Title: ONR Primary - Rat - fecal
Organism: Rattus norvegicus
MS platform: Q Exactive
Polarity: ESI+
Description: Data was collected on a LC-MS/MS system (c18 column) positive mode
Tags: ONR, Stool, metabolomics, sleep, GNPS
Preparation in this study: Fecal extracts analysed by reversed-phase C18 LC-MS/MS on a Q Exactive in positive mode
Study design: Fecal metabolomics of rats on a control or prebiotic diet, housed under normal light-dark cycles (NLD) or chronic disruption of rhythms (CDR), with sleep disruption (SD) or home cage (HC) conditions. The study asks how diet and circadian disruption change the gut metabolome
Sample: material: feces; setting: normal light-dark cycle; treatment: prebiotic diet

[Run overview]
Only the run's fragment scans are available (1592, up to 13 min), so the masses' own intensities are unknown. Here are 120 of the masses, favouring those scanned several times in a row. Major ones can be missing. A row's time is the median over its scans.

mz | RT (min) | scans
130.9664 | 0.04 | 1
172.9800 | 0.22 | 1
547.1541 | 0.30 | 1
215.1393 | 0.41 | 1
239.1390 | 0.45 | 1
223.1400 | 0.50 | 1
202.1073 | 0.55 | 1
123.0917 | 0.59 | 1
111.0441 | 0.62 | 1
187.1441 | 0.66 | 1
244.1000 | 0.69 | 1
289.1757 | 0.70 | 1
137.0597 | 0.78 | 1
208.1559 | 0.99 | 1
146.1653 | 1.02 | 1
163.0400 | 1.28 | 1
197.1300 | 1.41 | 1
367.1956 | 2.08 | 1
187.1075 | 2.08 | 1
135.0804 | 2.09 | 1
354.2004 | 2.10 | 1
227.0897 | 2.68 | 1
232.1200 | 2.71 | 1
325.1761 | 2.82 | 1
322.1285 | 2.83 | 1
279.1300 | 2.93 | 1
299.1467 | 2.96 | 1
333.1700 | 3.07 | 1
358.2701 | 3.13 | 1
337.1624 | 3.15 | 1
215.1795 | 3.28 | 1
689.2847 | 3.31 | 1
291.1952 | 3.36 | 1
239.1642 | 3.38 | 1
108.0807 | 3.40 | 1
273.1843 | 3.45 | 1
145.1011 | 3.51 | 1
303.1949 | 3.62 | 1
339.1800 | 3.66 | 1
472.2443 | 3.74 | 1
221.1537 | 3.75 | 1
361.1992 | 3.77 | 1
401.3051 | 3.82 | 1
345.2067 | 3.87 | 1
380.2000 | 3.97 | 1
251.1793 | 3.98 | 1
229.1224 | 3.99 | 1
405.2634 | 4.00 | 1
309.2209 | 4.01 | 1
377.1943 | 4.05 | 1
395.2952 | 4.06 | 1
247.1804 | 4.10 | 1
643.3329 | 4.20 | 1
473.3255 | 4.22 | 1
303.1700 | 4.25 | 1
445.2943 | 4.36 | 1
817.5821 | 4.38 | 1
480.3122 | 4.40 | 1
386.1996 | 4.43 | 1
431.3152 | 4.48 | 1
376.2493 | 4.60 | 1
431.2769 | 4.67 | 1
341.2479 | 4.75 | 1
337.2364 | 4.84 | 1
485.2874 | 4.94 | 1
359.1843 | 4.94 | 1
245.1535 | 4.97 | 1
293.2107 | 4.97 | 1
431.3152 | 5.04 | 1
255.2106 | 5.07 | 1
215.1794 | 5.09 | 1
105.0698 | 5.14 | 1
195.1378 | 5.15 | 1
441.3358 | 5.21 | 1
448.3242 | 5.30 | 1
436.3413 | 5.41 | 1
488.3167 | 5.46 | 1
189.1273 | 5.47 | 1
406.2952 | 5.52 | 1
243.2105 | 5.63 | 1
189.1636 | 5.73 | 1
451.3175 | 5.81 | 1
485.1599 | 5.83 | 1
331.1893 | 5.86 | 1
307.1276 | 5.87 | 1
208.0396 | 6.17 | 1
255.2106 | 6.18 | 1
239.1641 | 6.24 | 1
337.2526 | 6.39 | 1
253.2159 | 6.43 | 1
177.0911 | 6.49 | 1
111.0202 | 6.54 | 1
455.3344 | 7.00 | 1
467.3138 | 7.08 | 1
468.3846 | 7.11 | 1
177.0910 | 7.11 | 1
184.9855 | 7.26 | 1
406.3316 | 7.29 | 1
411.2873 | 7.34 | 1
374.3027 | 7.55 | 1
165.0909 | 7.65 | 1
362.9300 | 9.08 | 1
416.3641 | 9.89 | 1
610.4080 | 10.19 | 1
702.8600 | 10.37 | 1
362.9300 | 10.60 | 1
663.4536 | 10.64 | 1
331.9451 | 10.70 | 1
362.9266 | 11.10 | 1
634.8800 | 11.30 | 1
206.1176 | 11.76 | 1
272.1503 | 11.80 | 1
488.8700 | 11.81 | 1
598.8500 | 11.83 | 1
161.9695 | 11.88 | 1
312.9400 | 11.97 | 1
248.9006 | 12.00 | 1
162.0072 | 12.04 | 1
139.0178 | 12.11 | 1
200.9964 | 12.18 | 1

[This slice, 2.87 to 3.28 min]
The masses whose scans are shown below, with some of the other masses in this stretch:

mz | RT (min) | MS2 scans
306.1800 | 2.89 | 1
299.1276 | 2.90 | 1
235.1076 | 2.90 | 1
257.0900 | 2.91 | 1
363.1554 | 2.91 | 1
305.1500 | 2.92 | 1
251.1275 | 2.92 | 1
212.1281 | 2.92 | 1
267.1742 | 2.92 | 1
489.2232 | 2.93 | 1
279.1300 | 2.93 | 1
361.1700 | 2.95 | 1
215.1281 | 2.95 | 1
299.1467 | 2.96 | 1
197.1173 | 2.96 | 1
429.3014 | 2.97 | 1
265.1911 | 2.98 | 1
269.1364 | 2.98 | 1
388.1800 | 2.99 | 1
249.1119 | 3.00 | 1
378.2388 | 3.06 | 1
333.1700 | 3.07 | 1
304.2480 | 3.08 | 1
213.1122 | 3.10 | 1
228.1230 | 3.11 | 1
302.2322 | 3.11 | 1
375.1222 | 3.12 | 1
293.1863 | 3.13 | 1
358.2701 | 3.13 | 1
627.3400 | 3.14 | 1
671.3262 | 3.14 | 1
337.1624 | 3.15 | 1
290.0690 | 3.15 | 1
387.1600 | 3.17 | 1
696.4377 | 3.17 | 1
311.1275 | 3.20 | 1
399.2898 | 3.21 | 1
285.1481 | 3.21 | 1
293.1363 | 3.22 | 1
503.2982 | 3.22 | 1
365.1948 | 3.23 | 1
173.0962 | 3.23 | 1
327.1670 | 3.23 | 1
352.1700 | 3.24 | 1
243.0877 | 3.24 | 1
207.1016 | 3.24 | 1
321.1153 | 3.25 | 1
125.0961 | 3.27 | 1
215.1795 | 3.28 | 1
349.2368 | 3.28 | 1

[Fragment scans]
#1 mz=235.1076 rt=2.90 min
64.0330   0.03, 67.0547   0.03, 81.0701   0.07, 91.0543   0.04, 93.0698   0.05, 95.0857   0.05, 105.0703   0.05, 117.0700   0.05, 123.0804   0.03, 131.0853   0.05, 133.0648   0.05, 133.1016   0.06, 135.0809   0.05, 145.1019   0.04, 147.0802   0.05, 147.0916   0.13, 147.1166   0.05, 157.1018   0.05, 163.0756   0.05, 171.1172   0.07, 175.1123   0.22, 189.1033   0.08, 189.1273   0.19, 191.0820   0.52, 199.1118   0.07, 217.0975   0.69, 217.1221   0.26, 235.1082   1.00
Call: Ion C12H15N2O3+, likely [M+H]+ of C12H14N2O3; structure open.
Structure candidates for C12H14N2O3 [M+H]+, most likely first: 29% 4-(2-hydroxyethyl)-6,7-dimethyl-1H-quinoxaline-2,3-dione, Cc1cc2[nH]c(=O)c(=O)n(CCO)c2cc1C; 71% not listed
Assigned peaks: 67.0547 = C5H7+; 81.0701 = C6H9+; 91.0543 = C7H7+; 93.0698 = C7H9+; 95.0857 = C7H11+; 105.0703 = C8H9+; 117.0700 = C9H9+; 123.0804 = C8H11O+; 131.0853 = C10H11+; 133.0648 = C9H9O+; 133.1016 = C10H13+; 135.0809 = C9H11O+; 145.1019 = C11H13+ loss of CH2N2O3; 147.0802 = C10H11O+ loss of C2H4N2O2; 147.0916 = C9H11N2+ loss of C3H4O3; 147.1166 = C11H15+ loss of CN2O3; 163.0756 = C10H11O2+ loss of C2H4N2O; 189.1033 = C11H13N2O+ loss of CH2O2; 191.0820 = C10H11N2O2+ loss of C2H4O; 217.0975 = C12H13N2O2+ loss of H2O; 235.1082 = precursor

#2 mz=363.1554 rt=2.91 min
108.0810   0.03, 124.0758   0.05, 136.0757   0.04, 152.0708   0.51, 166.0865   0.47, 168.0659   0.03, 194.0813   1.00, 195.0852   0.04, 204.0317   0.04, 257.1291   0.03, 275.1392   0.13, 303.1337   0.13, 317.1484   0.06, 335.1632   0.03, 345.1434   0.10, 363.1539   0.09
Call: Best ion formula, uncertain: C18H23N2O6+.
Assigned peaks: 124.0758 = C7H10NO+; 152.0708 = C8H10NO2+; 166.0865 = C9H12NO2+; 194.0813 = C10H12NO3+; 275.1392 = C15H19N2O3+ loss of C3H4O3; 303.1337 = C16H19N2O4+ loss of C2H4O2; 345.1434 = C18H21N2O5+ loss of H2O; 363.1539 = precursor

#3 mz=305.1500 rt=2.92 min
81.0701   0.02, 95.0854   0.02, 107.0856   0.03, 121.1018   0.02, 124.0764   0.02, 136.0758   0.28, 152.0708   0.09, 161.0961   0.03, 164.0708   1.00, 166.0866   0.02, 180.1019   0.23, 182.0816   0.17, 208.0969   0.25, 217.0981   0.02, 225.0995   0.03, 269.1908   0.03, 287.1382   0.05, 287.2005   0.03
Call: Ion formula C16H21N2O4+; adduct and structure open. Class: Pyridines and derivatives.
Assigned peaks: 136.0758 = C8H10NO+; 152.0708 = C8H10NO2+; 164.0708 = C9H10NO2+; 180.1019 = C10H14NO2+; 182.0816 = C9H12NO3+; 208.0969 = C11H14NO3+ loss of C5H7NO; 287.1382 = C16H19N2O3+ loss of H2O

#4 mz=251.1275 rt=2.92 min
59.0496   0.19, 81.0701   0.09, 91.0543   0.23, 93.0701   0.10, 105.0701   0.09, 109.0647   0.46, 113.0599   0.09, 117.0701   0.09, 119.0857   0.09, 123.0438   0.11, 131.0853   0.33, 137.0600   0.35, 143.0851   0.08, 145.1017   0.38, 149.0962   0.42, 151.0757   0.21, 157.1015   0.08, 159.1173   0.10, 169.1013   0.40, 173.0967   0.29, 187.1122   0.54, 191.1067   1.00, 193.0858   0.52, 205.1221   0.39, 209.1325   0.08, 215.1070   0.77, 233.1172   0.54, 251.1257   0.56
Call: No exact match. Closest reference: parthenolide, C=C1C(=O)OC2C1CCC(C)=CCCC1(C)OC21 ([M+H]+ 249.1485), shifted by +1.9793 (+O -CH2). 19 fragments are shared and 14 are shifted. Ion C14H19O4+, neutral C14H18O4. The formula is firmer than the structure.
Assigned peaks: 81.0701 = C6H9+; 91.0543 = C7H7+; 93.0701 = C7H9+; 105.0701 = C8H9+; 109.0647 = C7H9O+; 117.0701 = C9H9+; 119.0857 = C9H11+; 123.0438 = C7H7O2+; 131.0853 = C10H11+; 137.0600 = C8H9O2+; 143.0851 = C11H11+; 145.1017 = C11H13+; 149.0962 = C10H13O+; 151.0757 = C9H11O2+; 157.1015 = C12H13+ loss of C2H6O4; 159.1173 = C12H15+ loss of C2H4O4; 173.0967 = C12H13O+ loss of C2H6O3; 187.1122 = C13H15O+ loss of CH2O2 + H2O; 191.1067 = C12H15O2+ loss of C2H4O2; 193.0858 = C11H13O3+ loss of C3H6O; 205.1221 = C13H17O2+ loss of CH2O2; 215.1070 = C14H15O2+ loss of 2 H2O; 233.1172 = C14H17O3+ loss of H2O; 251.1257 = precursor

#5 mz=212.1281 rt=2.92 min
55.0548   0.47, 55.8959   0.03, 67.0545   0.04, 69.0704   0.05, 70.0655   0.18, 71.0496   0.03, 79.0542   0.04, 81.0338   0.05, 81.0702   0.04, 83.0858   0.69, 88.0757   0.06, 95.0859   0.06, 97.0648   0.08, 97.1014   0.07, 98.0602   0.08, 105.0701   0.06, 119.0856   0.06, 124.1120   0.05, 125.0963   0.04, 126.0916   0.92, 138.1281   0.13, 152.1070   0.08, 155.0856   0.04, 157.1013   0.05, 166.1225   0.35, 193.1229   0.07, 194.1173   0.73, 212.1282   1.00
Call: Ion C11H18NO3+, likely [M+H]+ of C11H17NO3; structure open.
Assigned peaks: 55.0548 = C4H7+; 67.0545 = C5H7+; 69.0704 = C5H9+; 70.0655 = C4H8N+; 79.0542 = C6H7+; 81.0338 = C5H5O+; 83.0858 = C6H11+; 88.0757 = C4H10NO+; 95.0859 = C7H11+; 97.0648 = C6H9O+; 97.1014 = C7H13+; 98.0602 = C5H8NO+; 105.0701 = C8H9+; 119.0856 = C9H11+ loss of C2H7NO3; 124.1120 = C8H14N+ loss of C3H4O3; 125.0963 = C8H13O+ loss of C3H5NO2; 126.0916 = C7H12NO+ loss of C4H6O2; 138.1281 = C9H16N+ loss of C2H2O3; 152.1070 = C9H14NO+ loss of C2H4O2; 166.1225 = C10H16NO+ loss of CH2O2; 194.1173 = C11H16NO2+ loss of H2O; 212.1282 = precursor

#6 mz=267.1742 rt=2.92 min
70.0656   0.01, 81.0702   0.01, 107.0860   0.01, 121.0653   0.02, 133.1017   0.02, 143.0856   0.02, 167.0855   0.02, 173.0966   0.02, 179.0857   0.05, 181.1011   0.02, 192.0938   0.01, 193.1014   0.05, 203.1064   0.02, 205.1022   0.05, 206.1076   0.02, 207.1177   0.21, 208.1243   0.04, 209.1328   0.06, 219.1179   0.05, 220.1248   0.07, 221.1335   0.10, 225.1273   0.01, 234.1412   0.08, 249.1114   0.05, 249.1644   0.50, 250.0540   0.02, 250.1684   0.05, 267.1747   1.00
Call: Ion formula C19H23O+; adduct and structure open.
Assigned peaks: 133.1017 = C10H13+; 167.0855 = C13H11+; 173.0966 = C12H13O+ loss of C7H10; 179.0857 = C14H11+ loss of C5H12O; 181.1011 = C14H13+ loss of C5H10O; 193.1014 = C15H13+ loss of C4H10O; 205.1022 = C16H13+; 207.1177 = C16H15+ loss of C3H8O; 209.1328 = C16H17+ loss of C3H6O; 219.1179 = C17H15+; 220.1248 = C17H16+•; 221.1335 = C17H17+ loss of C2H6O; 234.1412 = C18H18+•; 249.1644 = C19H21+ loss of H2O; 267.1747 = precursor

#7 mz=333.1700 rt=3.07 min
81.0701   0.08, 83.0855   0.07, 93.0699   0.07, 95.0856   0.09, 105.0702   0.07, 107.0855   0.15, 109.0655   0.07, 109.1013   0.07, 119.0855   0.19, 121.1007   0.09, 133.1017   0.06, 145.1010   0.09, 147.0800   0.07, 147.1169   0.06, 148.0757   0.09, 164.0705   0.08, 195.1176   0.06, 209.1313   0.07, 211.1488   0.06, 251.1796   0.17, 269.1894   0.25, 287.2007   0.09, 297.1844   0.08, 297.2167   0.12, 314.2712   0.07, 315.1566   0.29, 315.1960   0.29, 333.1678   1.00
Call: Low-mass fragments fit 147.1169 C11H15+, 145.1010 C11H13+, 133.1017 C10H13+, 121.1007 C9H13+, 119.0855 C9H11+, 109.1013 C8H13+, 109.0655 C7H9O+, 107.0855 C8H11+, 105.0702 C8H9+, 95.0856 C7H11+, 93.0699 C7H9+, 83.0855 C6H11+, 81.0701 C6H9+. No confident formula. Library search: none.

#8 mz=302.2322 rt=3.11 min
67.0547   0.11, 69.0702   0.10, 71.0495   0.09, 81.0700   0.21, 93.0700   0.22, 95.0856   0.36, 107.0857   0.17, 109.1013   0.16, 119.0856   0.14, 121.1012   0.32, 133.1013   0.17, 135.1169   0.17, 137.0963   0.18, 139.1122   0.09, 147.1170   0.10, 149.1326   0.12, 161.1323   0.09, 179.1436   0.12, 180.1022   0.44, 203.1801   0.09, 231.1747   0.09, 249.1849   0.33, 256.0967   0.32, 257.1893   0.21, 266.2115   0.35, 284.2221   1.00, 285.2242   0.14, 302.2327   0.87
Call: Best ion formula, uncertain: C16H32NO4+.
Assigned peaks: 67.0547 = C5H7+; 69.0702 = C5H9+; 71.0495 = C4H7O+; 81.0700 = C6H9+; 93.0700 = C7H9+; 95.0856 = C7H11+; 107.0857 = C8H11+; 109.1013 = C8H13+; 119.0856 = C9H11+; 121.1012 = C9H13+; 133.1013 = C10H13+; 135.1169 = C10H15+; 137.0963 = C9H13O+; 139.1122 = C9H15O+; 147.1170 = C11H15+; 149.1326 = C11H17+; 161.1323 = C12H17+; 203.1801 = C15H23+; 231.1747 = C16H23O+; 249.1849 = C16H25O2+ loss of 2 H2O + NH3; 266.2115 = C16H28NO2+ loss of 2 H2O; 284.2221 = C16H30NO3+ loss of H2O; 302.2327 = precursor

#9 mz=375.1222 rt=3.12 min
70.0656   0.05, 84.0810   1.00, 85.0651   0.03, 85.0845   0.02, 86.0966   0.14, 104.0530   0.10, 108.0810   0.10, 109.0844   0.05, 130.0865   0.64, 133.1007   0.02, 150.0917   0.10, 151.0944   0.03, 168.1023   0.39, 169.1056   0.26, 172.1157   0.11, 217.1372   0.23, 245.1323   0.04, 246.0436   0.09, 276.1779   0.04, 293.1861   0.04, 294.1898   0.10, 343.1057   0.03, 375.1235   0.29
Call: Formula candidates: C15H23N2O7S+ 0.54. Under C15H23N2O7S+: assigned product ions: 246.0436 C9H12NO5S+, 172.1157 C9H18NS+, 169.1056 C10H17S+, 168.1023 C9H14NO2+, 150.0917 C9H12NO+, 130.0865 C6H12NO2+, 108.0810 C7H10N+, 104.0530 C4H10NS+, 86.0966 C5H12N+, 84.0810 C5H10N+, 70.0656 C4H8N+. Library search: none.

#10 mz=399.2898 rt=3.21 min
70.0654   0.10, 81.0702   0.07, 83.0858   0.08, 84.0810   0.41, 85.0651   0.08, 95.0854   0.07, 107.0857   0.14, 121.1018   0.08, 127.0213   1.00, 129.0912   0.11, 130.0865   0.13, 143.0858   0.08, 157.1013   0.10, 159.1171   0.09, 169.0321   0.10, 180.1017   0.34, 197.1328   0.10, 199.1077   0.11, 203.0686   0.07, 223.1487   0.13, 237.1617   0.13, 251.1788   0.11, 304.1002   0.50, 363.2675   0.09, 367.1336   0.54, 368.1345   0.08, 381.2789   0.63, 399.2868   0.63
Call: Neutral losses: H2O to 381.2789. Low-mass fragments fit 159.1171 C12H15+, 157.1013 C12H13+, 143.0858 C11H11+, 130.0865 C6H12NO2+, 129.0912 C7H13O2+, 121.1018 C9H13+, 107.0857 C8H11+, 95.0854 C7H11+, 85.0651 C5H9O+, 84.0810 C5H10N+, 83.0858 C6H11+, 81.0702 C6H9+, 70.0654 C4H8N+. Commonly read as 84.0810 (lysine or pipecolate immonium), though other structures fit. No confident formula. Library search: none.

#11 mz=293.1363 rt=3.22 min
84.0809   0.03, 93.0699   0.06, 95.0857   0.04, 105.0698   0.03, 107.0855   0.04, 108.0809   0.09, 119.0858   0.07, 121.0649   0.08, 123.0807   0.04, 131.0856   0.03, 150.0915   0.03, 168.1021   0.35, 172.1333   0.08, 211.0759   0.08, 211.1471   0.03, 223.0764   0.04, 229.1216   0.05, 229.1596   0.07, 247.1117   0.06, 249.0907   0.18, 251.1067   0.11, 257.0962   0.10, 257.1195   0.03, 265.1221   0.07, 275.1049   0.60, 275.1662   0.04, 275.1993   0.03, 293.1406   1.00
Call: Low-mass fragments fit 150.0915 C9H12NO+, 131.0856 C10H11+, 123.0807 C8H11O+, 121.0649 C8H9O+, 119.0858 C9H11+, 108.0809 C7H10N+, 107.0855 C8H11+, 105.0698 C8H9+, 95.0857 C7H11+, 93.0699 C7H9+, 84.0809 C5H10N+. No confident formula. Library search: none.

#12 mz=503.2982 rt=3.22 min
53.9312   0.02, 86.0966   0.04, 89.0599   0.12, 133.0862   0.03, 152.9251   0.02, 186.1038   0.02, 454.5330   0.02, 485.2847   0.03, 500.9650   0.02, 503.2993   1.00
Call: Low-mass fragments fit 133.0862 C6H13O3+, 89.0599 C4H9O2+, 86.0966 C5H12N+. Commonly read as 133.0862 (polyethylene glycol unit), 89.0599 (polyethylene glycol unit), 86.0966 (leucine or isoleucine immonium), though other structures fit. Formula candidates: C24H43N2O9+ 0.09. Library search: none.

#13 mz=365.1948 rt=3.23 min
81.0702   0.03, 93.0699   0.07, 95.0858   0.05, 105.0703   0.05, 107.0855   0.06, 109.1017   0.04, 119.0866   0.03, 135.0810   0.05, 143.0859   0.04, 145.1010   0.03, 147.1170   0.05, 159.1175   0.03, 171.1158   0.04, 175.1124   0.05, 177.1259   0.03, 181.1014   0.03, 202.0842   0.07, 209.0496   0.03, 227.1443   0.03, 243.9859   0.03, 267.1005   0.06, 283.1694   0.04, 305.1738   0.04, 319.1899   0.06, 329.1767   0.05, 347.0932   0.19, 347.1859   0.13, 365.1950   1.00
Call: Best ion formula, uncertain: C20H29O6+.
Assigned peaks: 81.0702 = C6H9+; 93.0699 = C7H9+; 95.0858 = C7H11+; 105.0703 = C8H9+; 107.0855 = C8H11+; 109.1017 = C8H13+; 119.0866 = C9H11+; 135.0810 = C9H11O+; 143.0859 = C11H11+; 145.1010 = C11H13+; 147.1170 = C11H15+; 159.1175 = C12H15+; 175.1124 = C12H15O+; 181.1014 = C14H13+; 227.1443 = C16H19O+; 283.1694 = C19H23O2+; 305.1738 = C18H25O4+ loss of C2H4O2; 319.1899 = C19H27O4+ loss of CH2O2; 329.1767 = C20H25O4+ loss of 2 H2O; 347.1859 = C20H27O5+ loss of H2O; 365.1950 = precursor

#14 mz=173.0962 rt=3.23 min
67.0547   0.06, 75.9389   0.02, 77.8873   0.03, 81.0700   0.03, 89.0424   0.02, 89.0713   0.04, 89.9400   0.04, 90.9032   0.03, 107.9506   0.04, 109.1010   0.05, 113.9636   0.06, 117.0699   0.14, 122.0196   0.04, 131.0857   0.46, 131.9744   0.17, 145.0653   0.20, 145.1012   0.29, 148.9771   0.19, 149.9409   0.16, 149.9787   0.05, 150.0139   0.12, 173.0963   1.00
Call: Ion formula C12H13O+; adduct and structure open. This scan alone may not settle the call.
Assigned peaks: 67.0547 = C5H7+; 81.0700 = C6H9+ loss of C6H4O; 117.0699 = C9H9+ loss of C3H4O; 131.0857 = C10H11+ loss of C2H2O; 145.0653 = C10H9O+ loss of C2H4; 145.1012 = C11H13+ loss of CO; 173.0963 = precursor

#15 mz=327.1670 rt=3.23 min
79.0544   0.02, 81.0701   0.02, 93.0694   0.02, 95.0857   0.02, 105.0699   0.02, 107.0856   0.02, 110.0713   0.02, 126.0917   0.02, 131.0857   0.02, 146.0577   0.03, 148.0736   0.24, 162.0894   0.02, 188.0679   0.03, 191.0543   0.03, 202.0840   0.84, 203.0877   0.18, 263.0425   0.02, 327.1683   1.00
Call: Best ion formula, uncertain: C17H24N2NaO3+.
Assigned peaks: 148.0736 = C7H11NNaO+; 202.0840 = C10H13NNaO2+; 327.1683 = precursor

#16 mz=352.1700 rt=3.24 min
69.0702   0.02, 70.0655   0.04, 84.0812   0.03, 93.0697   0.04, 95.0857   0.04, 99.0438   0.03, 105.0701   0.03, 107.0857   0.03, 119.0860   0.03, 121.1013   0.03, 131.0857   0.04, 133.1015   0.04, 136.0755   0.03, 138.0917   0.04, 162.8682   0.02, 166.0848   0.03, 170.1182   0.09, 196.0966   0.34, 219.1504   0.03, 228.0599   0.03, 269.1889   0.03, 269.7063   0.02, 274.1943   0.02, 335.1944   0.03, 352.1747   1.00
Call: Low-mass fragments fit 170.1182 C9H16NO2+, 138.0917 C8H12NO+, 133.1015 C10H13+, 131.0857 C10H11+, 121.1013 C9H13+, 119.0860 C9H11+, 107.0857 C8H11+, 105.0701 C8H9+, 95.0857 C7H11+, 93.0697 C7H9+, 84.0812 C5H10N+, 70.0655 C4H8N+. No confident formula. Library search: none.

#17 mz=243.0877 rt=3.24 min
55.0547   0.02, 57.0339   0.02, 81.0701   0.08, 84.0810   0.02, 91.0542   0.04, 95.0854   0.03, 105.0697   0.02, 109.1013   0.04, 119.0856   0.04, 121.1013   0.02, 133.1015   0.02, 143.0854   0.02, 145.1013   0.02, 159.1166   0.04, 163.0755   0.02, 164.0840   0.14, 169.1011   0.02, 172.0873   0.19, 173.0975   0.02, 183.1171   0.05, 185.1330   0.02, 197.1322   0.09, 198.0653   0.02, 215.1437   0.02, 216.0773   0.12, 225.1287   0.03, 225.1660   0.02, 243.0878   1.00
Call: Tentatively lumichrome, Cc1cc2nc3[nH]c(=O)[nH]c(=O)c3nc2cc1C (C12H10N4O2, [M+H]+).

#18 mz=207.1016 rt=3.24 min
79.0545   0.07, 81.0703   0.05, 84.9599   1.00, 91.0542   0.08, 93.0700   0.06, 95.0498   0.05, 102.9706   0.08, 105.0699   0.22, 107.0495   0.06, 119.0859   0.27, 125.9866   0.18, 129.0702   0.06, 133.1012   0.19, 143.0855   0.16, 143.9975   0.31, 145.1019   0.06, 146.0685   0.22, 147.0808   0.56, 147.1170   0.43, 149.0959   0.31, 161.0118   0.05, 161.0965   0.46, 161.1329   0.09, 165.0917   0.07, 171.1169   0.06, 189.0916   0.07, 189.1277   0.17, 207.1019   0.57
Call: Ion C12H15O3+, likely [M+H]+ of C12H14O3; structure open. This scan alone may not settle the call.
Structure candidates for C12H14O3 [M+H]+, most likely first: 39% COc1cc(CCCO)cc2ccoc12; 61% not listed
Assigned peaks: 79.0545 = C6H7+; 81.0703 = C6H9+; 91.0542 = C7H7+; 93.0700 = C7H9+; 95.0498 = C6H7O+; 105.0699 = C8H9+; 107.0495 = C7H7O+; 119.0859 = C9H11+ loss of C3H4O3; 129.0702 = C10H9+ loss of C2H6O3; 133.1012 = C10H13+ loss of C2H2O3; 143.0855 = C11H11+ loss of CH2O2 + H2O; 145.1019 = C11H13+ loss of CH2O3; 147.0808 = C10H11O+ loss of C2H4O2; 149.0959 = C10H13O+ loss of C2H2O2; 161.0965 = C11H13O+ loss of CH2O2; 165.0917 = C10H13O2+ loss of C2H2O; 189.0916 = C12H13O2+ loss of H2O; 207.1019 = precursor

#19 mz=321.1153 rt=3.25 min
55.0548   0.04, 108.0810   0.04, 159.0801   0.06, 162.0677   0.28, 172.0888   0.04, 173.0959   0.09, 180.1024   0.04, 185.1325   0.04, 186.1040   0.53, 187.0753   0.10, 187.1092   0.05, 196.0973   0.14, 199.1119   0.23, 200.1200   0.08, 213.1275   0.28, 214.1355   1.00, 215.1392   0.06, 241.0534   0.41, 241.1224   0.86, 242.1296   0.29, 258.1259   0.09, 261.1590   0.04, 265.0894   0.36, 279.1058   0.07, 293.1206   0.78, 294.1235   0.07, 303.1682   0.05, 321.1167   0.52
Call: Neutral losses: CO to 293.1206. Formula candidates: C17H21O4S+ 0.87. The first would be C17H20O4S as [M+H]+. Under C17H21O4S+: assigned product ions: 293.1206 C16H21O3S+, 279.1058 C15H19O3S+, 265.0894 C14H17O3S+, 241.1224 C16H17O2+, 241.0534 C11H13O4S+, 213.1275 C15H17O+, 199.1119 C14H15O+, 187.0753 C12H11O2+, 173.0959 C12H13O+, 159.0801 C11H11O+, 55.0548 C4H7+. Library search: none.

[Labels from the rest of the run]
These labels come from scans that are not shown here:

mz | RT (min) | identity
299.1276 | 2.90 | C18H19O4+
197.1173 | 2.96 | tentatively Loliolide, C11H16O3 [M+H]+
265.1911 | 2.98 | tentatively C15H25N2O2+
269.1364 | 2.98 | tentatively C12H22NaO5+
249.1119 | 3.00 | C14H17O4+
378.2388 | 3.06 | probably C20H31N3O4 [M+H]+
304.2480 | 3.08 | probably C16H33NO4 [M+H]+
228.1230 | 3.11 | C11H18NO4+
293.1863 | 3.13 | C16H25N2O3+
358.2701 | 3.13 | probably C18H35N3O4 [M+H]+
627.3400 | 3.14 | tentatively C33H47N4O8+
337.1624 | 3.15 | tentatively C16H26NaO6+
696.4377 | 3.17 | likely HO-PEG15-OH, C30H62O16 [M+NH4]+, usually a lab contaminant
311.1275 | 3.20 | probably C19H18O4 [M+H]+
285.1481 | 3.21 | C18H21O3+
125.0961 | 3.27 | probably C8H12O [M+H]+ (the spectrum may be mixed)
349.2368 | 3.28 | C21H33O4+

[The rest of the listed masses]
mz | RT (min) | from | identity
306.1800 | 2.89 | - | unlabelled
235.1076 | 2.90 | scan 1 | probably C12H14N2O3 [M+H]+
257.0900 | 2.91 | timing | probably [M+Na]+ of the molecule that gives 235.1076 (C12H14N2O3)
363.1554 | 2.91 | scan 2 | tentatively C18H23N2O6+
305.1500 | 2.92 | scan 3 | C16H21N2O4+
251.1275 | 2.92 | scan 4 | probably C14H18O4 [M+H]+
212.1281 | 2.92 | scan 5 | probably C11H17NO3 [M+H]+
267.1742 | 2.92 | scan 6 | C19H23O+
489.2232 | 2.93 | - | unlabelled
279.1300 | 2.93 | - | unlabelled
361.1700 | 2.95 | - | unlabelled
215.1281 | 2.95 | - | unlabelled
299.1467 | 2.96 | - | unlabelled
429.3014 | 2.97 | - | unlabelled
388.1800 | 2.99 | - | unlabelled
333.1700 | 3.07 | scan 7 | unlabelled
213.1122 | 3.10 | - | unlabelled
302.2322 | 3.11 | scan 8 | tentatively C16H32NO4+
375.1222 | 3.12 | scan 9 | unlabelled
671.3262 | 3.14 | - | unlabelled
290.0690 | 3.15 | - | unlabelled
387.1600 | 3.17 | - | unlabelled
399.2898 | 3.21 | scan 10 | unlabelled
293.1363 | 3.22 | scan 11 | unlabelled
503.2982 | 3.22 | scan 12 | unlabelled
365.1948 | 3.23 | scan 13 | tentatively C20H29O6+
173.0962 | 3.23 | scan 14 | probably C12H13O+
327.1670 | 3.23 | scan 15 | tentatively C17H24N2NaO3+
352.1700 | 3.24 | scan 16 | unlabelled
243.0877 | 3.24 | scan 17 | tentatively lumichrome, C12H10N4O2 [M+H]+
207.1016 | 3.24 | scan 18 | probably C12H14O3 [M+H]+
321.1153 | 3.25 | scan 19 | unlabelled
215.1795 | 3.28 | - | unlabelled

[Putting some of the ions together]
- At 2.90 min, 2 masses probably come from one molecule, C12H14N2O3: 235.1076 [M+H]+ and 257.0900 [M+Na]+.